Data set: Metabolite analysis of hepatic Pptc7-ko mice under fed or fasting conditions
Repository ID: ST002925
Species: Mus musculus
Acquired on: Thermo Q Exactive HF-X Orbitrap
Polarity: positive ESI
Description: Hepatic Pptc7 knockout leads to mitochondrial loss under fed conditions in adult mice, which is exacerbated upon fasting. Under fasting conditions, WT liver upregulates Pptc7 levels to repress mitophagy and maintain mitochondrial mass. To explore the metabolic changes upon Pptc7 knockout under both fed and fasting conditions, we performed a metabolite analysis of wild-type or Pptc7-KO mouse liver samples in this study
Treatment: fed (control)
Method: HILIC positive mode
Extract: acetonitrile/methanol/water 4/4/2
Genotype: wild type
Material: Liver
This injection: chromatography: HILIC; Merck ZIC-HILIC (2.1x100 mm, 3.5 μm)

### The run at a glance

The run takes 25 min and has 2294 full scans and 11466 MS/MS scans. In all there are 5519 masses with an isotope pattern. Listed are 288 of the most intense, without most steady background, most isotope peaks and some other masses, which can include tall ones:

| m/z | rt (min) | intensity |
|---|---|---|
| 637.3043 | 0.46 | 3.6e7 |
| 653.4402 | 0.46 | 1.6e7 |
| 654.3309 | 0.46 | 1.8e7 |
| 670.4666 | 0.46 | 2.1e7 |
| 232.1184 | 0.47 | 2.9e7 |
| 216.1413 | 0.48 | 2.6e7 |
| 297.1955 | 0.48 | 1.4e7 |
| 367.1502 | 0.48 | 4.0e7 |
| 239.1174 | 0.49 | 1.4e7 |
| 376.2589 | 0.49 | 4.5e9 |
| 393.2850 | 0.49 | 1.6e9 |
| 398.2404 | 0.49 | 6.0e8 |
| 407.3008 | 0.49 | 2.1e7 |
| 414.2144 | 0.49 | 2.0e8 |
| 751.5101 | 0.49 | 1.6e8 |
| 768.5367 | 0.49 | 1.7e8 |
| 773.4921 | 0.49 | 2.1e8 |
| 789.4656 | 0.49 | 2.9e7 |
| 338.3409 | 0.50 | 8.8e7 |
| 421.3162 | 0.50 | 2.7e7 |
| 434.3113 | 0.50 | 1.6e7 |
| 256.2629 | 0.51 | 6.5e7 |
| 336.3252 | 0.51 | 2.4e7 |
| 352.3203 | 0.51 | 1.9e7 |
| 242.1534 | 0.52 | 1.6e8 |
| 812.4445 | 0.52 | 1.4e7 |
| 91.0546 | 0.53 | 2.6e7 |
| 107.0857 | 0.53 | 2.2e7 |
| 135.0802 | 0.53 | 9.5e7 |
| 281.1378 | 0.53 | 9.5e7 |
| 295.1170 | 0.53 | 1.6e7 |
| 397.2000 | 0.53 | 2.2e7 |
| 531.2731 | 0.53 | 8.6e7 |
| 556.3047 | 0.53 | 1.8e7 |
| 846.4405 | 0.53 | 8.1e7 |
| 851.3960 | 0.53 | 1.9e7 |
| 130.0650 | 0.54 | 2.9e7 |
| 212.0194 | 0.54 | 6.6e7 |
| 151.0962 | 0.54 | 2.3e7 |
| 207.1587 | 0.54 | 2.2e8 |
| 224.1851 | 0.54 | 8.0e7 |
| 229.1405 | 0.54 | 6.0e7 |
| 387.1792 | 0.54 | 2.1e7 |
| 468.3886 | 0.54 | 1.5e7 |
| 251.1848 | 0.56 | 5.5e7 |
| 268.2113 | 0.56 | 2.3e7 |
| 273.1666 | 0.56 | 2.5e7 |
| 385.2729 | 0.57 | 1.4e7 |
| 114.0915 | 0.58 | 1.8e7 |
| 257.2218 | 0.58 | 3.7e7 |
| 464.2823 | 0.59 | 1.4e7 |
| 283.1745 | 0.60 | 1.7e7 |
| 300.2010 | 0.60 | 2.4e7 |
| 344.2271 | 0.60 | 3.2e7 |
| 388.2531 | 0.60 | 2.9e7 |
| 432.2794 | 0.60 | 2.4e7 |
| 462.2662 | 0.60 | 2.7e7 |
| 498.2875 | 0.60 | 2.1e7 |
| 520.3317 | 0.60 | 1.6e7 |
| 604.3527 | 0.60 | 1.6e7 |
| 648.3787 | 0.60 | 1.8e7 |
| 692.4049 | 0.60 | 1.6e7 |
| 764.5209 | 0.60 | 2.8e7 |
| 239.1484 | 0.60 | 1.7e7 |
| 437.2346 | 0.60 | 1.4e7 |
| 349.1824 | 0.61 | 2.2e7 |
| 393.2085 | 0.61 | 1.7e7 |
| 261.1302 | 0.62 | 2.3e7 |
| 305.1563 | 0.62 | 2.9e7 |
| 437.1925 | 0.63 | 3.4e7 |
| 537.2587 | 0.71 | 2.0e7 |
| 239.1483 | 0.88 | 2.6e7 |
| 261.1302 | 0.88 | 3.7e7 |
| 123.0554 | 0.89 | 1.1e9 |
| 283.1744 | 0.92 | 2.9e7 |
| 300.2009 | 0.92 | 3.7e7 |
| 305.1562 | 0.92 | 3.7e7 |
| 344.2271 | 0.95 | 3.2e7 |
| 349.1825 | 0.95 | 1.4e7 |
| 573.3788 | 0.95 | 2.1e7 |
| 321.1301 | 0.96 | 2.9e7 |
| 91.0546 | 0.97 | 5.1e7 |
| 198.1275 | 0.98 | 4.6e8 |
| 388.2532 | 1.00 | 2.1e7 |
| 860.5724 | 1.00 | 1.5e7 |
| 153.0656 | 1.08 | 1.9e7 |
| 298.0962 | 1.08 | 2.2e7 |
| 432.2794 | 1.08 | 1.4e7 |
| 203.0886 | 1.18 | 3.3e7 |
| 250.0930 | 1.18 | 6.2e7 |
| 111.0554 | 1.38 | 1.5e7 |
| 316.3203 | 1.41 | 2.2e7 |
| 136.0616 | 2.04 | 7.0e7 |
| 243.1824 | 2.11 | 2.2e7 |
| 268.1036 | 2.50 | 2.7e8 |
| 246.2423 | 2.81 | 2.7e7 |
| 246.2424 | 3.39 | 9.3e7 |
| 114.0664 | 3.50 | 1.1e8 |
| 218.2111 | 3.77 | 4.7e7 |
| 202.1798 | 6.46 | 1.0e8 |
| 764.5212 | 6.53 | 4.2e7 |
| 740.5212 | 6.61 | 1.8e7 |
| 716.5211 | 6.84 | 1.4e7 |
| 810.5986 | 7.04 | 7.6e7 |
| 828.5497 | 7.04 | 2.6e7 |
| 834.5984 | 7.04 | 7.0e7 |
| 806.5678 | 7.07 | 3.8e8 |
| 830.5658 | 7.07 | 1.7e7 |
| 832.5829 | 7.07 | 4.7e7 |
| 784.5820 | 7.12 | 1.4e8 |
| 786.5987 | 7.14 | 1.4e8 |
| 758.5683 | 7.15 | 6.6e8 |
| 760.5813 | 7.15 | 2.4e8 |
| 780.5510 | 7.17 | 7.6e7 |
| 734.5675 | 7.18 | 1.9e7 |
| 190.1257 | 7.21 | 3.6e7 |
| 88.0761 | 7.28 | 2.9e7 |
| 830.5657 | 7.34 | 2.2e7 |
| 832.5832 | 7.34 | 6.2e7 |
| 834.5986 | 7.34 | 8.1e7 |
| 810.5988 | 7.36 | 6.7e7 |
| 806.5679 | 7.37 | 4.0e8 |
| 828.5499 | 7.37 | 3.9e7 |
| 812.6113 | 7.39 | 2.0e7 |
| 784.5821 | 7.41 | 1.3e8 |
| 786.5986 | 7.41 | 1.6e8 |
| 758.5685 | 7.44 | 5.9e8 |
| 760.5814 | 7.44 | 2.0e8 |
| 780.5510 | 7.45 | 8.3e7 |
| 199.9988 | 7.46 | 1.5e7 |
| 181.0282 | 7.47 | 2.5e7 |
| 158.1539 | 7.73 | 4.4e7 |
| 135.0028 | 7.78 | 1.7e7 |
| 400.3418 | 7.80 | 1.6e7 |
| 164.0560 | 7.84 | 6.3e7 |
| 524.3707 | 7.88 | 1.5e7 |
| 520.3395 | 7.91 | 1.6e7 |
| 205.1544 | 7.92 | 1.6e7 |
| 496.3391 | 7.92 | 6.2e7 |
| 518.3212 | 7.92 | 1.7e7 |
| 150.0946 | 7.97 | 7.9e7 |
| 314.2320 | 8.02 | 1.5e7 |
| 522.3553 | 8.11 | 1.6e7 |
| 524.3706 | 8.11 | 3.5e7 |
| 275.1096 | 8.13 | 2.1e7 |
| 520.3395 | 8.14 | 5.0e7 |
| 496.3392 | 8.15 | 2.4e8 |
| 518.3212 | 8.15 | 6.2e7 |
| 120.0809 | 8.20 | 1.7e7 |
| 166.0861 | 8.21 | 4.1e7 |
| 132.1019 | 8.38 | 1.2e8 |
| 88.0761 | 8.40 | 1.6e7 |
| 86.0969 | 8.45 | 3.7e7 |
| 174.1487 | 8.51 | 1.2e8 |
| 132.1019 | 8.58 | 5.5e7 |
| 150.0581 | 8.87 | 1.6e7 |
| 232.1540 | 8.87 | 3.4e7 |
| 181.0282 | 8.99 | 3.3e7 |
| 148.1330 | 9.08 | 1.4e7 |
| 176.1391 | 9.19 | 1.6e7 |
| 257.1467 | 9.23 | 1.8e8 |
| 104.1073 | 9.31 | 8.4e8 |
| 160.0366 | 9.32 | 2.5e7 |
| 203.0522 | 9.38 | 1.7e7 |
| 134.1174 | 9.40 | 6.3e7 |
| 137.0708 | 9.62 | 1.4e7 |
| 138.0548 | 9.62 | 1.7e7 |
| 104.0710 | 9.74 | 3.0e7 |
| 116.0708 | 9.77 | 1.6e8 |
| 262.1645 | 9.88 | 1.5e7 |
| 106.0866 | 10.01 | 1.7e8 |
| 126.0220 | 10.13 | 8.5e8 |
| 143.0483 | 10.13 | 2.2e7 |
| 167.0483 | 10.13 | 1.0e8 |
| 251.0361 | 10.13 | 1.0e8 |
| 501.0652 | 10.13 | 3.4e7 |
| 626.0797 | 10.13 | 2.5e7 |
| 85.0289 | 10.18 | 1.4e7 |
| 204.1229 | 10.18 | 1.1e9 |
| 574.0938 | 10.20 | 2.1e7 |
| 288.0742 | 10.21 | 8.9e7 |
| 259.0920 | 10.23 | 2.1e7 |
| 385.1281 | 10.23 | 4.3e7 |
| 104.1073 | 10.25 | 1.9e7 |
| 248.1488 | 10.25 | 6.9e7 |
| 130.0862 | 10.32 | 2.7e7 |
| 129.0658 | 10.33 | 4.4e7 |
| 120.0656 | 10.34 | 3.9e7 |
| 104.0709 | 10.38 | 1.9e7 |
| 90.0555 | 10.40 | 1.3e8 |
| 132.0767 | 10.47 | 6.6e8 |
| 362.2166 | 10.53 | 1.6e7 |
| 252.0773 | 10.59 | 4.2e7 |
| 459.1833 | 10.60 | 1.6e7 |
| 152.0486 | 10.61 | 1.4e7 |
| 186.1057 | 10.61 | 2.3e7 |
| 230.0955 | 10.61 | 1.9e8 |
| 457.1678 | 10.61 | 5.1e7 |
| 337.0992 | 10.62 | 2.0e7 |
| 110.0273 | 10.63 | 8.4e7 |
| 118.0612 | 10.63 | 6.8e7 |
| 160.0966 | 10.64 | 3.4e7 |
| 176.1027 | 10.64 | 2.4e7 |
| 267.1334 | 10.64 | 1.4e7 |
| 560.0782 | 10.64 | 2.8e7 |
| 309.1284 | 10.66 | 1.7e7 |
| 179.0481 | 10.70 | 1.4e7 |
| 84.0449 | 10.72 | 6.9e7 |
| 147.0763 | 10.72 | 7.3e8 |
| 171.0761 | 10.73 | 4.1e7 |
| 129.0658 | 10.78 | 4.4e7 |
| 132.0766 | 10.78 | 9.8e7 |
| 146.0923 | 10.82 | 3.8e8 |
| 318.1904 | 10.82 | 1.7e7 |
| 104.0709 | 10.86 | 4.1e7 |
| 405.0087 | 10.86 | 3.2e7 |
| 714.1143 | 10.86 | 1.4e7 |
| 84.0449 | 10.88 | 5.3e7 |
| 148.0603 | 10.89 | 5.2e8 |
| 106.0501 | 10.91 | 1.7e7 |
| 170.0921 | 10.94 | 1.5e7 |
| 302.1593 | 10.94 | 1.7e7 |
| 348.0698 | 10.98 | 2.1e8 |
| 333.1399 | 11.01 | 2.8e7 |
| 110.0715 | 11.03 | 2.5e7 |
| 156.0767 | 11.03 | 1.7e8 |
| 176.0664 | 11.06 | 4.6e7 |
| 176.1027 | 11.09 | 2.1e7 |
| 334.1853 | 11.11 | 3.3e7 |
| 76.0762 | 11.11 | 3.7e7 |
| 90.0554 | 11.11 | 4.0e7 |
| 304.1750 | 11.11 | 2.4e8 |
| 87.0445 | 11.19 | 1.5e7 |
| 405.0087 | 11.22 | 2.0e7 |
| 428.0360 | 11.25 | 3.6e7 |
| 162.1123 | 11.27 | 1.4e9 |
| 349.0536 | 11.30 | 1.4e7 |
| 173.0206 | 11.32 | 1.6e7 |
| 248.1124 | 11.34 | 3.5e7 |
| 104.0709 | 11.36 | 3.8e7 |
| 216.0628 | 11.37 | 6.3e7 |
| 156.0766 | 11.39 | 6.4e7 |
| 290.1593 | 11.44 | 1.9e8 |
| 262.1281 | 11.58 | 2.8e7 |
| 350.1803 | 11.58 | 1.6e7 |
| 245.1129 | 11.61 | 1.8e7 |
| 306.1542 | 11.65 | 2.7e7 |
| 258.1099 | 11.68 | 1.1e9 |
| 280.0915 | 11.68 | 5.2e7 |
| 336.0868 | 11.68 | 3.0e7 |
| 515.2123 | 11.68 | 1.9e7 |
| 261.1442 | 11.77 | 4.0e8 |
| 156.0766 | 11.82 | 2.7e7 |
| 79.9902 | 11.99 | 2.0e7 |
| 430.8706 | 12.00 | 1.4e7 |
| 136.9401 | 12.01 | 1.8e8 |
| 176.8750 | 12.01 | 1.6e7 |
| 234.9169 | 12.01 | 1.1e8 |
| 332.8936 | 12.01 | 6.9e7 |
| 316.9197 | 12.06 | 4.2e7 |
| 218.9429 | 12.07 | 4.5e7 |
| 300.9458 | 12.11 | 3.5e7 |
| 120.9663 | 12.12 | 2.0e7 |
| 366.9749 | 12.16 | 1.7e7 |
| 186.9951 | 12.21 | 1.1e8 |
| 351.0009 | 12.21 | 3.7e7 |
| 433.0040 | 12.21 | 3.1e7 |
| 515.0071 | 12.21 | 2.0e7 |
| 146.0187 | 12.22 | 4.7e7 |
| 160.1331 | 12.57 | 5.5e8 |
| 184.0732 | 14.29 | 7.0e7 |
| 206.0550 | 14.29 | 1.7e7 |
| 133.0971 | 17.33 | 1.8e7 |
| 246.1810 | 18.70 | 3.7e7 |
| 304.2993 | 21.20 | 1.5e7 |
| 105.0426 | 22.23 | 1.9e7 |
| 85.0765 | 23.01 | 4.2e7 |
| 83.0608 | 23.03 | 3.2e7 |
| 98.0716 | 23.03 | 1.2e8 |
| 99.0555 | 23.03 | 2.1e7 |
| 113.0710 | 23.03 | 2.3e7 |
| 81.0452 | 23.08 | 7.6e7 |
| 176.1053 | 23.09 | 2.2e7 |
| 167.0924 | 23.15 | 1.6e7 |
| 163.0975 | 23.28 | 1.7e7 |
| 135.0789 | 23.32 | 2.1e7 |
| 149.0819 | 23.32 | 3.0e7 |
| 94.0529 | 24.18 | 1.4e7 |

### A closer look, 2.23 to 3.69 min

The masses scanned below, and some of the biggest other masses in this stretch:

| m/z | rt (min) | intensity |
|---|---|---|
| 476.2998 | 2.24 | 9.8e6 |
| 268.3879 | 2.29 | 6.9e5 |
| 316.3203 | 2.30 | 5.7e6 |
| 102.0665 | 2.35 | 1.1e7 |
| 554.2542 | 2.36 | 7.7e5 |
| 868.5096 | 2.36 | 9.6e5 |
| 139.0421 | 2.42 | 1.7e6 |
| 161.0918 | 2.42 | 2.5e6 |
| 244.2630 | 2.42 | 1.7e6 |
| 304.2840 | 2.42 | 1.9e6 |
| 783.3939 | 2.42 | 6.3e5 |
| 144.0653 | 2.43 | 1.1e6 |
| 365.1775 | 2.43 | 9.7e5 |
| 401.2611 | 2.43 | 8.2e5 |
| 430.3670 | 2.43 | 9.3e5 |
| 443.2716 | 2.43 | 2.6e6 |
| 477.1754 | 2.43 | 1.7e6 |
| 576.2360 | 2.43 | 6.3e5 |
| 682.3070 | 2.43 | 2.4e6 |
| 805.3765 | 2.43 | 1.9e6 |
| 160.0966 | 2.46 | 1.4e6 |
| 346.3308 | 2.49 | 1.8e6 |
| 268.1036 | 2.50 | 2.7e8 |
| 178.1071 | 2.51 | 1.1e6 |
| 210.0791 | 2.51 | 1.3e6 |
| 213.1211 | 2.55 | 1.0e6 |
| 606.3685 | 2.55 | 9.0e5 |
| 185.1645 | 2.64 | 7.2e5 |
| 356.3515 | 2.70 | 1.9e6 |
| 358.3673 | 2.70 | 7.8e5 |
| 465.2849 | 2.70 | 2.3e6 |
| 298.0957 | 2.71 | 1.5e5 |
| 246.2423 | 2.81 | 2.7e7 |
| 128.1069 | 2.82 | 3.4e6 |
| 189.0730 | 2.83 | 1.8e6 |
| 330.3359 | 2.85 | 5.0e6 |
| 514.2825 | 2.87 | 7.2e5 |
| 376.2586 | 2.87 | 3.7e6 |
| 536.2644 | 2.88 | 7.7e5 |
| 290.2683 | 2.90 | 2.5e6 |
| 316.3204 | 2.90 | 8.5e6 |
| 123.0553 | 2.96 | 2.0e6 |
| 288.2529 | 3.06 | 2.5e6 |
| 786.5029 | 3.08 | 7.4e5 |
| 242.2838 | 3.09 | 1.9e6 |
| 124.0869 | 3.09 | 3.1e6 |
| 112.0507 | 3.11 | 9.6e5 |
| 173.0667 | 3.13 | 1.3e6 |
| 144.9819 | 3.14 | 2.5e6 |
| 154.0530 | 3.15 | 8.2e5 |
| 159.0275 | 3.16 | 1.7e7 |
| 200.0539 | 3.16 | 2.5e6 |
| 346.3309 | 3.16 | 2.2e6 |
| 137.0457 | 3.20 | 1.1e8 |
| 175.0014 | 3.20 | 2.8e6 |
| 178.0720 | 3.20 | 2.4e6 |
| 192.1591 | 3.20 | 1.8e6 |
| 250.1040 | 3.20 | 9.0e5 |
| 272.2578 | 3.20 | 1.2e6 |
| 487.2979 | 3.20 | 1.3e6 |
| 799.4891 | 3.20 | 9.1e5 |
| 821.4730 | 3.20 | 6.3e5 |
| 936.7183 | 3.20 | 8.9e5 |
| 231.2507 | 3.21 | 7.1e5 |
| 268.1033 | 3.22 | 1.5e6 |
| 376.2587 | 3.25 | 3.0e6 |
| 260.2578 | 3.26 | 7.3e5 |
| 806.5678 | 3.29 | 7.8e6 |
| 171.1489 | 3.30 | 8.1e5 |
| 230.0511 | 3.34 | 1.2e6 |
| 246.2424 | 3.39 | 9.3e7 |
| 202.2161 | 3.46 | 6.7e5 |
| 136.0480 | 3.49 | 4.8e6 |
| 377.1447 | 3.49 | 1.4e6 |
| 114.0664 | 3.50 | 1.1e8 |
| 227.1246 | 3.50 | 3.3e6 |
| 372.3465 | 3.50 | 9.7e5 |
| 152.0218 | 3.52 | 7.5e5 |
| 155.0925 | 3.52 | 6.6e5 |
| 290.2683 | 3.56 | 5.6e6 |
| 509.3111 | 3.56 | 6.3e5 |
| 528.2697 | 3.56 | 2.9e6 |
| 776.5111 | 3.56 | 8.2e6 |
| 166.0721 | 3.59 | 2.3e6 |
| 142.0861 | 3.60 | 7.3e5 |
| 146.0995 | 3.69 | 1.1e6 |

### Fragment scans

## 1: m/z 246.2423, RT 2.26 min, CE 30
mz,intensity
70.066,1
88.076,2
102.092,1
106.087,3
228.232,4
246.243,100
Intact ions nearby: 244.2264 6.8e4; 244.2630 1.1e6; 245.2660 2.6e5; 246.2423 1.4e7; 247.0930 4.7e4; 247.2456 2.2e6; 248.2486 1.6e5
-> Composition C14H32NO2+; not identified further. Estimated probability 1.00. Likely class: Fatty Acyls.
Peak assignments: 246.243 precursor | 228.232 C14H30NO+ (loss of H2O)

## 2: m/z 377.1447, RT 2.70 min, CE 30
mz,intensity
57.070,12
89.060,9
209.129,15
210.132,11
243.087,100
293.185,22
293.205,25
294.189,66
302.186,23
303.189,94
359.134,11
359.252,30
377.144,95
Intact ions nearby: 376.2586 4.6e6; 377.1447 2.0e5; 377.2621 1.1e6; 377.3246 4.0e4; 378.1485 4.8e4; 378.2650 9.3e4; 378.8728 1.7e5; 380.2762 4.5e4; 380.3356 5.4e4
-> Low-mass fragments fit 89.060 C4H9O2+. The spectrum may be mixed.

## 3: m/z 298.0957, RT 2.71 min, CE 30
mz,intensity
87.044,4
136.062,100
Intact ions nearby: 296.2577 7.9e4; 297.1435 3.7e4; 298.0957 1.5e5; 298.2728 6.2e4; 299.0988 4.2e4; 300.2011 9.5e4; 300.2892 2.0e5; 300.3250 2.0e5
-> [M+H]+ of C11H15N5O3S; best candidate, uncertain: 5'-methylthioadenosine, CSCC1OC(n2cnc3c(N)ncnc32)C(O)C1O. Estimated probability 0.57. Likely class: 5'-deoxyribonucleosides.
Peak assignments: 136.062 C5H6N5+
Possible structures for C11H15N5O3S [M+H]+ (probability): 5'-methylthioadenosine, CSCC1OC(n2cnc3c(N)ncnc32)C(O)C1O (57%) | not listed (43%)

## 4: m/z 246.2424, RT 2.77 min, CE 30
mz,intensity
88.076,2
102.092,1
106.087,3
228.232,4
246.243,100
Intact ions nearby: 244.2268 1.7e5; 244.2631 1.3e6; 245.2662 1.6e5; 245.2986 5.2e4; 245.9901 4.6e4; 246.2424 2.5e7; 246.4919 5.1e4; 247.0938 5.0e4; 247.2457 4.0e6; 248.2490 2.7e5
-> Composition C14H32NO2+; not identified further. Estimated probability 1.00.
Peak assignments: 246.243 precursor | 228.232 C14H30NO+ (loss of H2O)

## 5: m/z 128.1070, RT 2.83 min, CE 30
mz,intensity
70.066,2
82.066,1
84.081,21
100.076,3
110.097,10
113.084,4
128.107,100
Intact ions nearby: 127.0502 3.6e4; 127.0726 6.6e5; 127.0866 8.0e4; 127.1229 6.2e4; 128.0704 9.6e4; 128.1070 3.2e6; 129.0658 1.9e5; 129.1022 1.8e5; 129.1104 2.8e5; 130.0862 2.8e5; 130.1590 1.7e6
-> Composition C7H14NO+; not identified further. Estimated probability 0.99.
Peak assignments: 128.107 precursor | 110.097 C7H12N+ (loss of H2O) | 100.076 C5H10NO+ (loss of C2H4) | 84.081 C5H10N+ (loss of C2H4O) | 82.066 C5H8N+ (loss of C2H6O) | 70.066 C4H8N+ (loss of C3H6O)

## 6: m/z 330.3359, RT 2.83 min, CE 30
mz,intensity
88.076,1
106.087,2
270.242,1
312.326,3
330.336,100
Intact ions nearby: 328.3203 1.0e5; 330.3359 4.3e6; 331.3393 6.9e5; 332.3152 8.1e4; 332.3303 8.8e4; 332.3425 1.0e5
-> Composition C20H44NO2+; not identified further. Estimated probability 1.00.
Peak assignments: 330.336 precursor | 312.326 C20H42NO+ (loss of H2O)

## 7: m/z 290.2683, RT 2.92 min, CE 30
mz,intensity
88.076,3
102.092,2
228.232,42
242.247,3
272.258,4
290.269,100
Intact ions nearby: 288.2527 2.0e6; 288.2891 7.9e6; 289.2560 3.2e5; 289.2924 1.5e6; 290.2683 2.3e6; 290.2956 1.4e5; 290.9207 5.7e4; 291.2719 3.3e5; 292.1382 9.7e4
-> Likely formula C16H35NO3 ([M+H]+, ion C16H36NO3+). Estimated probability 0.81.
Peak assignments: 290.269 precursor | 272.258 C16H34NO2+ (loss of H2O) | 242.247 C15H32NO+ (loss of CH4O2) | 228.232 C14H30NO+ (loss of C2H6O2) | 102.092 C5H12NO+ | 88.076 C4H10NO+
Possible structures for C16H35NO3 [M+H]+ (probability): N,N-bis(2-hydroxyethyl)dodecan-1-amine oxide, CCCCCCCCCCCC[N+]([O-])(CCO)CCO (23%) | 2-[decyl-[2-(2-hydroxyethoxy)ethyl]amino]ethanol, CCCCCCCCCCN(CCO)CCOCCO (21%) | 1-[bis(2-hydroxyethyl)amino]dodecan-2-ol, CCCCCCCCCCC(O)CN(CCO)CCO (5%) | not listed (51%)

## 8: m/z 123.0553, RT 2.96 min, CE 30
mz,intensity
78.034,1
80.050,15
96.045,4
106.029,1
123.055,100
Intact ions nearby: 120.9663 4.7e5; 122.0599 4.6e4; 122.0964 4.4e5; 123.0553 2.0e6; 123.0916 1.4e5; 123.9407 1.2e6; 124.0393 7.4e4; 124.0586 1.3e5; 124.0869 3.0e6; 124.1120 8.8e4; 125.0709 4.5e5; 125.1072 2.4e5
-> [M+H]+ of C6H6N2O; probably Nicotinamide, NC(=O)c1cccnc1 or a near isomer. Estimated probability 0.72. Likely class: Pyridines and derivatives.
Peak assignments: 123.055 precursor | 106.029 C6H4NO+ (loss of NH3) | 96.045 C5H6NO+ (loss of HCN) | 80.050 C5H6N+ (loss of HNCO) | 78.034 C5H4N+ (loss of CH3NO)
Possible structures for C6H6N2O [M+H]+ (probability): Nicotinamide, NC(=O)c1cccnc1 (45%) | not listed (55%)

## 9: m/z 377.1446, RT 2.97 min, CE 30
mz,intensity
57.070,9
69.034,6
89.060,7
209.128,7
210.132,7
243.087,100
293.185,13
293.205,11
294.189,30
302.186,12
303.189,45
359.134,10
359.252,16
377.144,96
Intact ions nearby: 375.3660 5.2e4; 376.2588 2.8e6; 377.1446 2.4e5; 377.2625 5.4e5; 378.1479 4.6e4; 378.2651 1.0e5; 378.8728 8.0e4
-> Low-mass fragments fit 89.060 C4H9O2+, 69.034 C4H5O+. The spectrum may be mixed.

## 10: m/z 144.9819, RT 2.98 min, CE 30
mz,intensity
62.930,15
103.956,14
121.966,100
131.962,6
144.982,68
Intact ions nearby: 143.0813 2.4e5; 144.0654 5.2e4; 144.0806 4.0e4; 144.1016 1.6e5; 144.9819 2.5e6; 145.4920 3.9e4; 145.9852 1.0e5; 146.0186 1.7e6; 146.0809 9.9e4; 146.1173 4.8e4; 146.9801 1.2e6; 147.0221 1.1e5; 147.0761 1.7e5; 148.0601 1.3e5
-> Likely inorganic or metal-containing ion. Estimated probability 0.80.

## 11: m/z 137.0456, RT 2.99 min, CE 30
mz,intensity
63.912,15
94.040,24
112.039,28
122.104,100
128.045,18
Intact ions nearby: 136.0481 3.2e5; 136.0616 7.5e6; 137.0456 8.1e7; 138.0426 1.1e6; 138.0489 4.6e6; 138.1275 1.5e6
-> Likely formula C5H4N4O ([M+H]+, ion C5H5N4O+). Much of the strong signal is not assigned to this ion.

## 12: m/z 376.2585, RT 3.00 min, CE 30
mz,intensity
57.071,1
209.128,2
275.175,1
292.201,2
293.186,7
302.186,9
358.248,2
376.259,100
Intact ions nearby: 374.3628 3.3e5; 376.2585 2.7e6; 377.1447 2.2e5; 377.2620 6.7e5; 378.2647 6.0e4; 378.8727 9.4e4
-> [M+H]+ of C21H33N3O3, probably CC(C)(C)C(=O)Nc1cc(NC(=O)C(C)(C)C)cc(NC(=O)C(C)(C)C)c1. Estimated probability 0.76.
Peak assignments: 376.259 precursor | 358.248 C21H32N3O2+ (loss of H2O) | 302.186 C17H24N3O2+ (loss of C4H10O) | 293.186 C16H25N2O3+ (loss of C5H9N) | 292.201 C16H26N3O2+ from *Nc1cc(NC(=O)C(C)(C)C)cc(NC(=O)C(C)(C)C)c1 | 275.175 C16H23N2O2+ from *c1cc(NC(=O)C(C)(C)C)cc(NC(=O)C(C)(C)C)c1 | 209.128 C11H17N2O2+ | 57.071 C4H9+ from *C(C)(C)C
Possible structures for C21H33N3O3 [M+H]+ (probability): CC(C)(C)C(=O)Nc1cc(NC(=O)C(C)(C)C)cc(NC(=O)C(C)(C)C)c1 (76%) | not listed (24%)

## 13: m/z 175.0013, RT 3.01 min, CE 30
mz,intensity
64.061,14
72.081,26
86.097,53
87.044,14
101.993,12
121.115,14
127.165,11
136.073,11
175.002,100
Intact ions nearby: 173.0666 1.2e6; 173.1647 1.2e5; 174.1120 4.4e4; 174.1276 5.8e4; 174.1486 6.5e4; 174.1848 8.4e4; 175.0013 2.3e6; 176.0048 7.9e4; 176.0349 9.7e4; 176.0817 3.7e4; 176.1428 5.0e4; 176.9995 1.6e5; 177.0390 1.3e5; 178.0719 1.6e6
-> Comes out with scan 11, and the two masses fit one molecule, C5H4N4O, as [M+H]+ there and [M+K]+ here. So this ion is probably C5H4KN4O+.

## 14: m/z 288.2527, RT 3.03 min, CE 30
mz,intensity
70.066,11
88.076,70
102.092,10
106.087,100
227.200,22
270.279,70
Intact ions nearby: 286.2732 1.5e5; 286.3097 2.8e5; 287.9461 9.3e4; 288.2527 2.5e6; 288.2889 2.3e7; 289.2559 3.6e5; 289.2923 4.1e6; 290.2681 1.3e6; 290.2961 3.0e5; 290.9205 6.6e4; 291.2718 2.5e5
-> [M+H]+ of C16H33NO3; probably Lauryl diethanolamide, CCCCCCCCCCCC(=O)N(CCO)CCO or a near isomer. Estimated probability 0.71. The spectrum may be mixed.
Peak assignments: 227.200 C14H27O2+ (loss of C2H7NO) | 106.087 C4H12NO2+ | 102.092 C5H12NO+ | 88.076 C4H10NO+ | 70.066 C4H8N+

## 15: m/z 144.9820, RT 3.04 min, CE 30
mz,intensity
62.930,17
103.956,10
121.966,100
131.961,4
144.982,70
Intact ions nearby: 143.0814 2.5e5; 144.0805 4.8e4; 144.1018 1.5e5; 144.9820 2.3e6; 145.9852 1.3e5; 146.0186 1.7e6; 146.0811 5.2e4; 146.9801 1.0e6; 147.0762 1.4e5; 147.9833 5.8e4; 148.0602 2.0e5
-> Likely inorganic or metal-containing ion. Estimated probability 0.80.

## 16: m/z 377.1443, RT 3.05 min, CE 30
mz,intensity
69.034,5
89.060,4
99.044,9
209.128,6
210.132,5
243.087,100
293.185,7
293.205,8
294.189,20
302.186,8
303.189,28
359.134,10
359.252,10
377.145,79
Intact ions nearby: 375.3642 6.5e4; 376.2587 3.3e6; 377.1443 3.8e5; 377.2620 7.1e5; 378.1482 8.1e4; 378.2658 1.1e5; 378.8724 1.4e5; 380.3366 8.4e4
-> [M+H]+ of C17H20N4O6, probably Riboflavin, Cc1cc2nc3c(=O)[nH]c(=O)nc-3n(CC(O)C(O)C(O)CO)c2cc1C. Estimated probability 0.88. Likely class: Pteridines and derivatives. The spectrum may be mixed.
Peak assignments: 377.145 precursor | 359.134 C17H19N4O5+ (loss of H2O) | 209.128 C11H17N2O2+ | 99.044 C5H7O2+ | 89.060 C4H9O2+ | 69.034 C4H5O+
Possible structures for C17H20N4O6 [M+H]+ (probability): Riboflavin, Cc1cc2nc3c(=O)[nH]c(=O)nc-3n(CC(O)C(O)C(O)CO)c2cc1C (88%) | not listed (12%)

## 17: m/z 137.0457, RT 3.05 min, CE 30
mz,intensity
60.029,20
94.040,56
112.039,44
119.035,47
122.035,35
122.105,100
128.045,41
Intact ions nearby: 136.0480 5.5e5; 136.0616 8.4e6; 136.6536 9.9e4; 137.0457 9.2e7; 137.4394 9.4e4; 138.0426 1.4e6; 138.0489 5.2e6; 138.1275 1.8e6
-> Likely formula C5H4N4O ([M+H]+, ion C5H5N4O+).

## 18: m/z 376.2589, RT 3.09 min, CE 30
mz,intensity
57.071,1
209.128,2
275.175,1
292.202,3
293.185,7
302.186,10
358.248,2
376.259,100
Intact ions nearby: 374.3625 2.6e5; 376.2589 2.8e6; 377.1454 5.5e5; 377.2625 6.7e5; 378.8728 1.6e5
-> [M+H]+ of C21H33N3O3, probably CC(C)(C)C(=O)Nc1cc(NC(=O)C(C)(C)C)cc(NC(=O)C(C)(C)C)c1. Estimated probability 0.76. Likely class: Benzene and substituted derivatives.
Peak assignments: 376.259 precursor | 358.248 C21H32N3O2+ (loss of H2O) | 302.186 C17H24N3O2+ (loss of C4H10O) | 293.185 C16H25N2O3+ (loss of C5H9N) | 292.202 C16H26N3O2+ from *Nc1cc(NC(=O)C(C)(C)C)cc(NC(=O)C(C)(C)C)c1 | 275.175 C16H23N2O2+ from *c1cc(NC(=O)C(C)(C)C)cc(NC(=O)C(C)(C)C)c1 | 209.128 C11H17N2O2+ | 57.071 C4H9+ from *C(C)(C)C
Possible structures for C21H33N3O3 [M+H]+ (probability): CC(C)(C)C(=O)Nc1cc(NC(=O)C(C)(C)C)cc(NC(=O)C(C)(C)C)c1 (76%) | not listed (24%)

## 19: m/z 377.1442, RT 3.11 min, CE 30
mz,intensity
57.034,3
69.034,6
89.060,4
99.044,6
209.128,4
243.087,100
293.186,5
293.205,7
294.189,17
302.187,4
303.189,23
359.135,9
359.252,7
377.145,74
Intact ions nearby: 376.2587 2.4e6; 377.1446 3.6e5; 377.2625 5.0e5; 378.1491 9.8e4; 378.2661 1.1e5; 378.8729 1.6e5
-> [M+H]+ of C17H20N4O6, probably Riboflavin, Cc1cc2nc3c(=O)[nH]c(=O)nc-3n(CC(O)C(O)C(O)CO)c2cc1C. Estimated probability 0.88. Likely class: Pteridines and derivatives. The spectrum may be mixed.
Peak assignments: 377.145 precursor | 359.135 C17H19N4O5+ (loss of H2O) | 99.044 C5H7O2+ | 69.034 C4H5O+
Possible structures for C17H20N4O6 [M+H]+ (probability): Riboflavin, Cc1cc2nc3c(=O)[nH]c(=O)nc-3n(CC(O)C(O)C(O)CO)c2cc1C (88%) | not listed (12%)

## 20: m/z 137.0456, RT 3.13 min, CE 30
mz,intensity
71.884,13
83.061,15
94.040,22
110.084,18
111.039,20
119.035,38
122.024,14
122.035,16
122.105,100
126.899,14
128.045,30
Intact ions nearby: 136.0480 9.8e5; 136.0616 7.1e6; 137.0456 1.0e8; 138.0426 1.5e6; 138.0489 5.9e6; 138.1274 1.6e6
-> Likely formula C5H4N4O ([M+H]+, ion C5H5N4O+). Much of the strong signal is not assigned to this ion.

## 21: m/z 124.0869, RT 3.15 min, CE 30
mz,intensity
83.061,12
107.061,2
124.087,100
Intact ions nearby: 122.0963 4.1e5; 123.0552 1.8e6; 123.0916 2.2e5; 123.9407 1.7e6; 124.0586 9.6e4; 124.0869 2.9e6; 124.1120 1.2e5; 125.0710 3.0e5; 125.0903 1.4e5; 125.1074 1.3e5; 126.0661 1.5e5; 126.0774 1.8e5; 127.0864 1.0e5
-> Composition C6H10N3+; not identified further. A better scan would help confirm this. Estimated probability 0.98.
Peak assignments: 124.087 precursor | 107.061 C6H7N2+ (loss of NH3) | 83.061 C4H7N2+ (loss of C2H3N)

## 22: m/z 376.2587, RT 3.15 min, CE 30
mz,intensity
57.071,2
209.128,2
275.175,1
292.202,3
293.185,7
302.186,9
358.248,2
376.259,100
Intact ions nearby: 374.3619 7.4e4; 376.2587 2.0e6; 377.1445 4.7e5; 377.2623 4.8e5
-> [M+H]+ of C21H33N3O3, probably CC(C)(C)C(=O)Nc1cc(NC(=O)C(C)(C)C)cc(NC(=O)C(C)(C)C)c1. Estimated probability 0.76. Likely class: Benzene and substituted derivatives.
Peak assignments: 376.259 precursor | 358.248 C21H32N3O2+ (loss of H2O) | 302.186 C17H24N3O2+ (loss of C4H10O) | 293.185 C16H25N2O3+ (loss of C5H9N) | 292.202 C16H26N3O2+ from *Nc1cc(NC(=O)C(C)(C)C)cc(NC(=O)C(C)(C)C)c1 | 275.175 C16H23N2O2+ from *c1cc(NC(=O)C(C)(C)C)cc(NC(=O)C(C)(C)C)c1 | 209.128 C11H17N2O2+ | 57.071 C4H9+ from *C(C)(C)C
Possible structures for C21H33N3O3 [M+H]+ (probability): CC(C)(C)C(=O)Nc1cc(NC(=O)C(C)(C)C)cc(NC(=O)C(C)(C)C)c1 (76%) | not listed (24%)

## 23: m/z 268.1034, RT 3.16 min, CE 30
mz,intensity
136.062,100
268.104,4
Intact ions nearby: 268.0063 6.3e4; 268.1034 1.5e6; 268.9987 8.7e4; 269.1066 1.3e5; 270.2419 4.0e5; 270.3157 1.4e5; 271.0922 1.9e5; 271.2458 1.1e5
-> [M+H]+ of C10H13N5O4; best candidate, uncertain: Adenosine, Nc1ncnc2c1ncn2C1OC(CO)C(O)C1O. Estimated probability 0.68.
Peak assignments: 268.104 precursor | 136.062 C5H6N5+
Possible structures for C10H13N5O4 [M+H]+ (probability): Adenosine, Nc1ncnc2c1ncn2C1OC(CO)C(O)C1O (68%) | not listed (32%)

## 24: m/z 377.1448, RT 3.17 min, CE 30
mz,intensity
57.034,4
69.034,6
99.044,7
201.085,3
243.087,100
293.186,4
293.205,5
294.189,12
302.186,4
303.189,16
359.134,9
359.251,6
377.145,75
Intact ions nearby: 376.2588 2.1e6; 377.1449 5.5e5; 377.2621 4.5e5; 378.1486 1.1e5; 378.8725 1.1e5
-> [M+H]+ of C17H20N4O6, probably Riboflavin, Cc1cc2nc3c(=O)[nH]c(=O)nc-3n(CC(O)C(O)C(O)CO)c2cc1C. Estimated probability 0.88. Likely class: Pteridines and derivatives.
Peak assignments: 377.145 precursor | 359.134 C17H19N4O5+ (loss of H2O) | 99.044 C5H7O2+ | 69.034 C4H5O+
Possible structures for C17H20N4O6 [M+H]+ (probability): Riboflavin, Cc1cc2nc3c(=O)[nH]c(=O)nc-3n(CC(O)C(O)C(O)CO)c2cc1C (88%) | not listed (12%)

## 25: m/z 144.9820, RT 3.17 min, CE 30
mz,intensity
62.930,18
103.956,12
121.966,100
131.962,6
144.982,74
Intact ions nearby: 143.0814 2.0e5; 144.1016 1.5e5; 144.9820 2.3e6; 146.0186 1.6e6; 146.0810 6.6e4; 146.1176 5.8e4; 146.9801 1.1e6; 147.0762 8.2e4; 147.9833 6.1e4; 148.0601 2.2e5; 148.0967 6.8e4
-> Likely inorganic or metal-containing ion. Estimated probability 0.80.

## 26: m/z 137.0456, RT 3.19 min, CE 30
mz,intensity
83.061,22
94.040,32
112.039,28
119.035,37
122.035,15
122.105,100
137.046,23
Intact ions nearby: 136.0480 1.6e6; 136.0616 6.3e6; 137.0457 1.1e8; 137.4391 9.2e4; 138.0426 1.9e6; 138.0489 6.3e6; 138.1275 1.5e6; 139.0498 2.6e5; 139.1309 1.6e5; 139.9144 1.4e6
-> Composition C5H5N4O+; not identified further.

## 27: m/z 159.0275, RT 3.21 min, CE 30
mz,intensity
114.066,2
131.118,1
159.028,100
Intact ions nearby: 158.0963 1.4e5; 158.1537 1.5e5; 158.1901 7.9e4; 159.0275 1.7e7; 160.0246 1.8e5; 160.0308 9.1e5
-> This mass peaks at the same time as that of scan 11, and the two masses fit one molecule, C5H4N4O, as [M+H]+ there and [M+Na]+ here. So this ion is probably C5H4N4NaO+.

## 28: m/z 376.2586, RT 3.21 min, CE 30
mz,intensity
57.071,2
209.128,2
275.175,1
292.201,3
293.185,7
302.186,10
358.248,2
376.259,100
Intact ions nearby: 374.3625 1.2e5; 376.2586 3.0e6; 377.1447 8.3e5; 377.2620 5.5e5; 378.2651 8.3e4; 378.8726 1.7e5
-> [M+H]+ of C21H33N3O3, probably CC(C)(C)C(=O)Nc1cc(NC(=O)C(C)(C)C)cc(NC(=O)C(C)(C)C)c1. Estimated probability 0.76. Likely class: Benzene and substituted derivatives.
Peak assignments: 376.259 precursor | 302.186 C17H24N3O2+ (loss of C4H10O) | 293.185 C16H25N2O3+ (loss of C5H9N) | 292.201 C16H26N3O2+ from *Nc1cc(NC(=O)C(C)(C)C)cc(NC(=O)C(C)(C)C)c1 | 209.128 C11H17N2O2+ | 57.071 C4H9+ from *C(C)(C)C
Possible structures for C21H33N3O3 [M+H]+ (probability): CC(C)(C)C(=O)Nc1cc(NC(=O)C(C)(C)C)cc(NC(=O)C(C)(C)C)c1 (76%) | not listed (24%)

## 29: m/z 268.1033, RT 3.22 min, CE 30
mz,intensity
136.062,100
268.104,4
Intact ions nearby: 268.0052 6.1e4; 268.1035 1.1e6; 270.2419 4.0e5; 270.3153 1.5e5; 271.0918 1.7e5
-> [M+H]+ of C10H13N5O4; best candidate, uncertain: Adenosine, Nc1ncnc2c1ncn2C1OC(CO)C(O)C1O. Estimated probability 0.68.
Peak assignments: 268.104 precursor | 136.062 C5H6N5+
Possible structures for C10H13N5O4 [M+H]+ (probability): Adenosine, Nc1ncnc2c1ncn2C1OC(CO)C(O)C1O (68%) | not listed (32%)

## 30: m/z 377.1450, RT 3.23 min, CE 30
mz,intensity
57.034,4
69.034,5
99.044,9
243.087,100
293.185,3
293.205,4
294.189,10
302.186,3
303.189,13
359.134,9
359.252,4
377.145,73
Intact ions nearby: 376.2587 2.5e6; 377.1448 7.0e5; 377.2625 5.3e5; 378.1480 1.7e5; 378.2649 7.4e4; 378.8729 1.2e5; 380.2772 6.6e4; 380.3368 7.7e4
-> [M+H]+ of C17H20N4O6, probably Riboflavin, Cc1cc2nc3c(=O)[nH]c(=O)nc-3n(CC(O)C(O)C(O)CO)c2cc1C. Estimated probability 0.88. Likely class: Pteridines and derivatives.
Peak assignments: 377.145 precursor | 359.134 C17H19N4O5+ (loss of H2O) | 99.044 C5H7O2+ | 69.034 C4H5O+ | 57.034 C3H5O+
Possible structures for C17H20N4O6 [M+H]+ (probability): Riboflavin, Cc1cc2nc3c(=O)[nH]c(=O)nc-3n(CC(O)C(O)C(O)CO)c2cc1C (88%) | not listed (12%)

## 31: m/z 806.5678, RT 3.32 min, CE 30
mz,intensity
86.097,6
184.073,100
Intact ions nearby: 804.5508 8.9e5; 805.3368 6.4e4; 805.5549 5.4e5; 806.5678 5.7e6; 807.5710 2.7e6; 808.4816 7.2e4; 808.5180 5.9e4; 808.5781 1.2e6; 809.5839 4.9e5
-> Lipid: PC 38:6 (C46H80NO8P, [M+H]+).
Peak assignments: 184.073 C5H15NO4P+ | 86.097 C5H12N+

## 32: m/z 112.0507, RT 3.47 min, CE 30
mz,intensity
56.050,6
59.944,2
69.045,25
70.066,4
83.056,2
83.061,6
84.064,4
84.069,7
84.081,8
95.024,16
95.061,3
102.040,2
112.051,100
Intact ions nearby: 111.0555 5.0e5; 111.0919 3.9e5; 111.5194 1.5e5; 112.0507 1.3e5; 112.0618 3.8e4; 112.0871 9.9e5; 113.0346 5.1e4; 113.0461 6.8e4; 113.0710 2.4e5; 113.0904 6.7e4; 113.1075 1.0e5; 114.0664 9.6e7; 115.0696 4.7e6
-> Likely formula C4H5N3O ([M+H]+, ion C4H6N3O+). Estimated probability 0.96.
Peak assignments: 112.051 precursor | 95.024 C4H3N2O+ (loss of NH3) | 69.045 C3H5N2+ (loss of HNCO) | 56.050 C3H6N+ (loss of CN2O)
Possible structures for C4H5N3O [M+H]+ (probability): Cytosine, N=c1ccnc(O)[nH]1 (23%) | Isocytosine, Nc1nc(=O)cc[nH]1 (6%) | not listed (71%)

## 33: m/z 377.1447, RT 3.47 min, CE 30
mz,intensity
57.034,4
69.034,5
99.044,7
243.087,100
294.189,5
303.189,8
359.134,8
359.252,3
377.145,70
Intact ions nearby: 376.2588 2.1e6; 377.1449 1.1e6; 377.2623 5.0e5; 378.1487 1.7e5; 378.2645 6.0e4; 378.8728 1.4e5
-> Riboflavin, C17H20N4O6, [M+H]+, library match (level 2). SMILES Cc1cc2nc3c(=O)[nH]c(=O)nc-3n(CC(O)C(O)C(O)CO)c2cc1C.
Peak assignments: 377.145 precursor | 99.044 C5H7O2+ | 69.034 C4H5O+ | 57.034 C3H5O+

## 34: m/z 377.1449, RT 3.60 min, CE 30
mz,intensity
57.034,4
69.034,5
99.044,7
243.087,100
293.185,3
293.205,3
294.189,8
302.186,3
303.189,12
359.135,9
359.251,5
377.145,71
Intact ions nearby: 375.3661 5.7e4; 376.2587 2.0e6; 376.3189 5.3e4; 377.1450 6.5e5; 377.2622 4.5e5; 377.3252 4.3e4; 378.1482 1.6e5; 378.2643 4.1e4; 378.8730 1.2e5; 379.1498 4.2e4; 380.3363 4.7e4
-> [M+H]+ of C17H20N4O6, probably Riboflavin, Cc1cc2nc3c(=O)[nH]c(=O)nc-3n(CC(O)C(O)C(O)CO)c2cc1C. Estimated probability 0.88.
Peak assignments: 377.145 precursor | 359.135 C17H19N4O5+ (loss of H2O) | 99.044 C5H7O2+ | 69.034 C4H5O+
Possible structures for C17H20N4O6 [M+H]+ (probability): Riboflavin, Cc1cc2nc3c(=O)[nH]c(=O)nc-3n(CC(O)C(O)C(O)CO)c2cc1C (88%) | not listed (12%)

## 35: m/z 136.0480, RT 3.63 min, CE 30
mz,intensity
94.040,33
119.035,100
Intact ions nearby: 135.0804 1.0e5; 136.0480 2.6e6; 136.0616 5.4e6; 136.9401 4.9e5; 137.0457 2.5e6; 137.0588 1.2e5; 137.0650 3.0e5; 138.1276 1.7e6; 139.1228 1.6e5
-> Composition C4H7N3NaO+; not identified further. Another ion of the same compound would help confirm this. The spectrum may be mixed.

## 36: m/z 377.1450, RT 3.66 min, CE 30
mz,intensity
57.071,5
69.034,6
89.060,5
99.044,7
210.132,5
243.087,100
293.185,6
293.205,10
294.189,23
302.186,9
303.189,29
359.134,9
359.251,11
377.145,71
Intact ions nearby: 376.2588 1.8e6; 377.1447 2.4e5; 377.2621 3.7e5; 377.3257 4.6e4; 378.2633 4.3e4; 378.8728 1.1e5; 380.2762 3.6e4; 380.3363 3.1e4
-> [M+H]+ of C17H20N4O6, probably Riboflavin, Cc1cc2nc3c(=O)[nH]c(=O)nc-3n(CC(O)C(O)C(O)CO)c2cc1C. Estimated probability 0.88. Likely class: Pteridines and derivatives. The spectrum may be mixed.
Peak assignments: 377.145 precursor | 99.044 C5H7O2+ | 89.060 C4H9O2+ | 69.034 C4H5O+ | 57.071 C4H9+
Possible structures for C17H20N4O6 [M+H]+ (probability): Riboflavin, Cc1cc2nc3c(=O)[nH]c(=O)nc-3n(CC(O)C(O)C(O)CO)c2cc1C (88%) | not listed (12%)

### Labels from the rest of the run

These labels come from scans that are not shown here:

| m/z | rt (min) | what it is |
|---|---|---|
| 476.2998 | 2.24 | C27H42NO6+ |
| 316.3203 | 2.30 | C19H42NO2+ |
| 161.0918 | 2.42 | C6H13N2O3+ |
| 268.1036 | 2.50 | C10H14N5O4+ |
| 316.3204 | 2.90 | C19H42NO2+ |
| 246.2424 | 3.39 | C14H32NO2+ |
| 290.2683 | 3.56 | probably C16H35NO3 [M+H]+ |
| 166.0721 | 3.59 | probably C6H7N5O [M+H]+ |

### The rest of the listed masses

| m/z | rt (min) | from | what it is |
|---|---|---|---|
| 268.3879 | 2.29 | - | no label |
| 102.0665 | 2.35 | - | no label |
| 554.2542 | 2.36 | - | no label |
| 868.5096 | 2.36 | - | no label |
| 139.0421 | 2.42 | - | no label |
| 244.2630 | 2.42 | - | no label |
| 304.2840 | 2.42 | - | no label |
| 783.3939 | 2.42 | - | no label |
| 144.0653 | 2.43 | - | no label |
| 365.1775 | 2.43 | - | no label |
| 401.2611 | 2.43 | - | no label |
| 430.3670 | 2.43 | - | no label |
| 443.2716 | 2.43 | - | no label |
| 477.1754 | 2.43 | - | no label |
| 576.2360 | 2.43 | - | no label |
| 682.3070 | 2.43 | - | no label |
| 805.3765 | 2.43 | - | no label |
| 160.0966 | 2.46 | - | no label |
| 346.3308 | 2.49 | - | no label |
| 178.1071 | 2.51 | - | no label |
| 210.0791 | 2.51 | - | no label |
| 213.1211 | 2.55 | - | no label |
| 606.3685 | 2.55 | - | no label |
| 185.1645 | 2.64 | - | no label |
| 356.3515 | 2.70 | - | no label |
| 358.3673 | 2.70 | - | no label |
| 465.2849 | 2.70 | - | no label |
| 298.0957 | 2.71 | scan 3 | tentatively 5'-methylthioadenosine, C11H15N5O3S [M+H]+ |
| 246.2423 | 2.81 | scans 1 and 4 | C14H32NO2+ |
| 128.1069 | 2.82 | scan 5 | C7H14NO+ |
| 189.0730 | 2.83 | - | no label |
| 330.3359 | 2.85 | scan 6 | C20H44NO2+ |
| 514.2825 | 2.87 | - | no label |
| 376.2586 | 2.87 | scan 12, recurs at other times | likely CC(C)(C)C(=O)Nc1cc(NC(=O)C(C)(C)C)cc(NC(=O)C(C)(C)C)c1, C21H33N3O3 [M+H]+, usually a lab contaminant (perhaps background, or a peak's tail) |
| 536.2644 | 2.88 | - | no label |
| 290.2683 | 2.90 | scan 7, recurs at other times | probably C16H35NO3 [M+H]+ (perhaps background, or a peak's tail) |
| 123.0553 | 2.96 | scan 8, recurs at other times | likely Nicotinamide or an isomer, C6H6N2O [M+H]+ (perhaps background, or a peak's tail) |
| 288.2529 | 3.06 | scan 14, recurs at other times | likely Lauryl diethanolamide or an isomer, C16H33NO3 [M+H]+ (the spectrum may be mixed), usually a lab contaminant (perhaps background, or a peak's tail) |
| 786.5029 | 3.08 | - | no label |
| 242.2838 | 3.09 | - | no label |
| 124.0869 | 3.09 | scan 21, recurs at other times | probably C6H10N3+ (perhaps background, or a peak's tail) |
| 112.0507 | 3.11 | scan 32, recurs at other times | probably C4H5N3O [M+H]+ (perhaps background, or a peak's tail) |
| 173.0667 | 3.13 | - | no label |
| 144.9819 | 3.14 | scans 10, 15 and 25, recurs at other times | probably an inorganic or metal-containing ion (perhaps background, or a peak's tail) |
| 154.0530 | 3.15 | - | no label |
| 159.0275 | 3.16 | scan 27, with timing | probably [M+Na]+ of the molecule that gives 137.0457 (C5H4N4O) |
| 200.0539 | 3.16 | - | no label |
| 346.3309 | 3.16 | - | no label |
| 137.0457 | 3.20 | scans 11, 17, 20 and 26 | probably C5H4N4O [M+H]+ (the spectrum may be mixed) |
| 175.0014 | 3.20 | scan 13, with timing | probably [M+K]+ of the molecule that gives 137.0457 (C5H4N4O) |
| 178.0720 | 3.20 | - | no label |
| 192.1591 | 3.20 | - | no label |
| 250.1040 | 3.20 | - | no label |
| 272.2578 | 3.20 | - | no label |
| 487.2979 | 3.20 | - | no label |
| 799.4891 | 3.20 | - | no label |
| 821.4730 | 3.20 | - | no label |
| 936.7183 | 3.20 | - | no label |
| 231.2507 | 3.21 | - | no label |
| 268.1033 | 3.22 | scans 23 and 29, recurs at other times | tentatively Adenosine, C10H13N5O4 [M+H]+ (perhaps background, or a peak's tail) |
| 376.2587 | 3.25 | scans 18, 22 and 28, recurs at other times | likely CC(C)(C)C(=O)Nc1cc(NC(=O)C(C)(C)C)cc(NC(=O)C(C)(C)C)c1, C21H33N3O3 [M+H]+, usually a lab contaminant (perhaps background, or a peak's tail) |
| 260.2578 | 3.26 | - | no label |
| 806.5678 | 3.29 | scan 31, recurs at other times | PC 38:6, C46H80NO8P [M+H]+ (perhaps background, or a peak's tail) |
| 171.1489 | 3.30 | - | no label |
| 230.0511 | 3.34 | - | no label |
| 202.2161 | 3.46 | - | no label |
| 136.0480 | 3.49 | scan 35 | probably C4H7N3NaO+ (the spectrum may be mixed), which with 114.0664, 152.0218 and 227.1246 fits [M+Na]+ of C4H7N3O |
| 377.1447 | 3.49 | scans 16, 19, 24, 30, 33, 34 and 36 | likely Riboflavin, C17H20N4O6 [M+H]+ (the spectrum may be mixed) |
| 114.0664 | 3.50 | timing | probably [M+H]+ of the molecule that gives 136.0480 (C4H7N3O) |
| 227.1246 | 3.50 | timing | probably [2M+H]+ of the molecule that gives 136.0480 (C4H7N3O) |
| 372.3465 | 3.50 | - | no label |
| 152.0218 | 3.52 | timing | probably [M+K]+ of the molecule that gives 136.0480 (C4H7N3O) |
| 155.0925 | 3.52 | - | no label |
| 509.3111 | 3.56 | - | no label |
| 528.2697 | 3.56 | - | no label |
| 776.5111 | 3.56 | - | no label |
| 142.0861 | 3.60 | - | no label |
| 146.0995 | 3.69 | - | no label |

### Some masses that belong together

- At 3.20 min, 3 masses probably come from one molecule, C5H4N4O: 137.0457 [M+H]+, 159.0275 [M+Na]+ and 175.0014 [M+K]+.
- At 3.49 min, 4 masses probably come from one molecule, C4H7N3O: 136.0480 [M+Na]+, 114.0664 [M+H]+, 152.0218 [M+K]+ and 227.1246 [2M+H]+.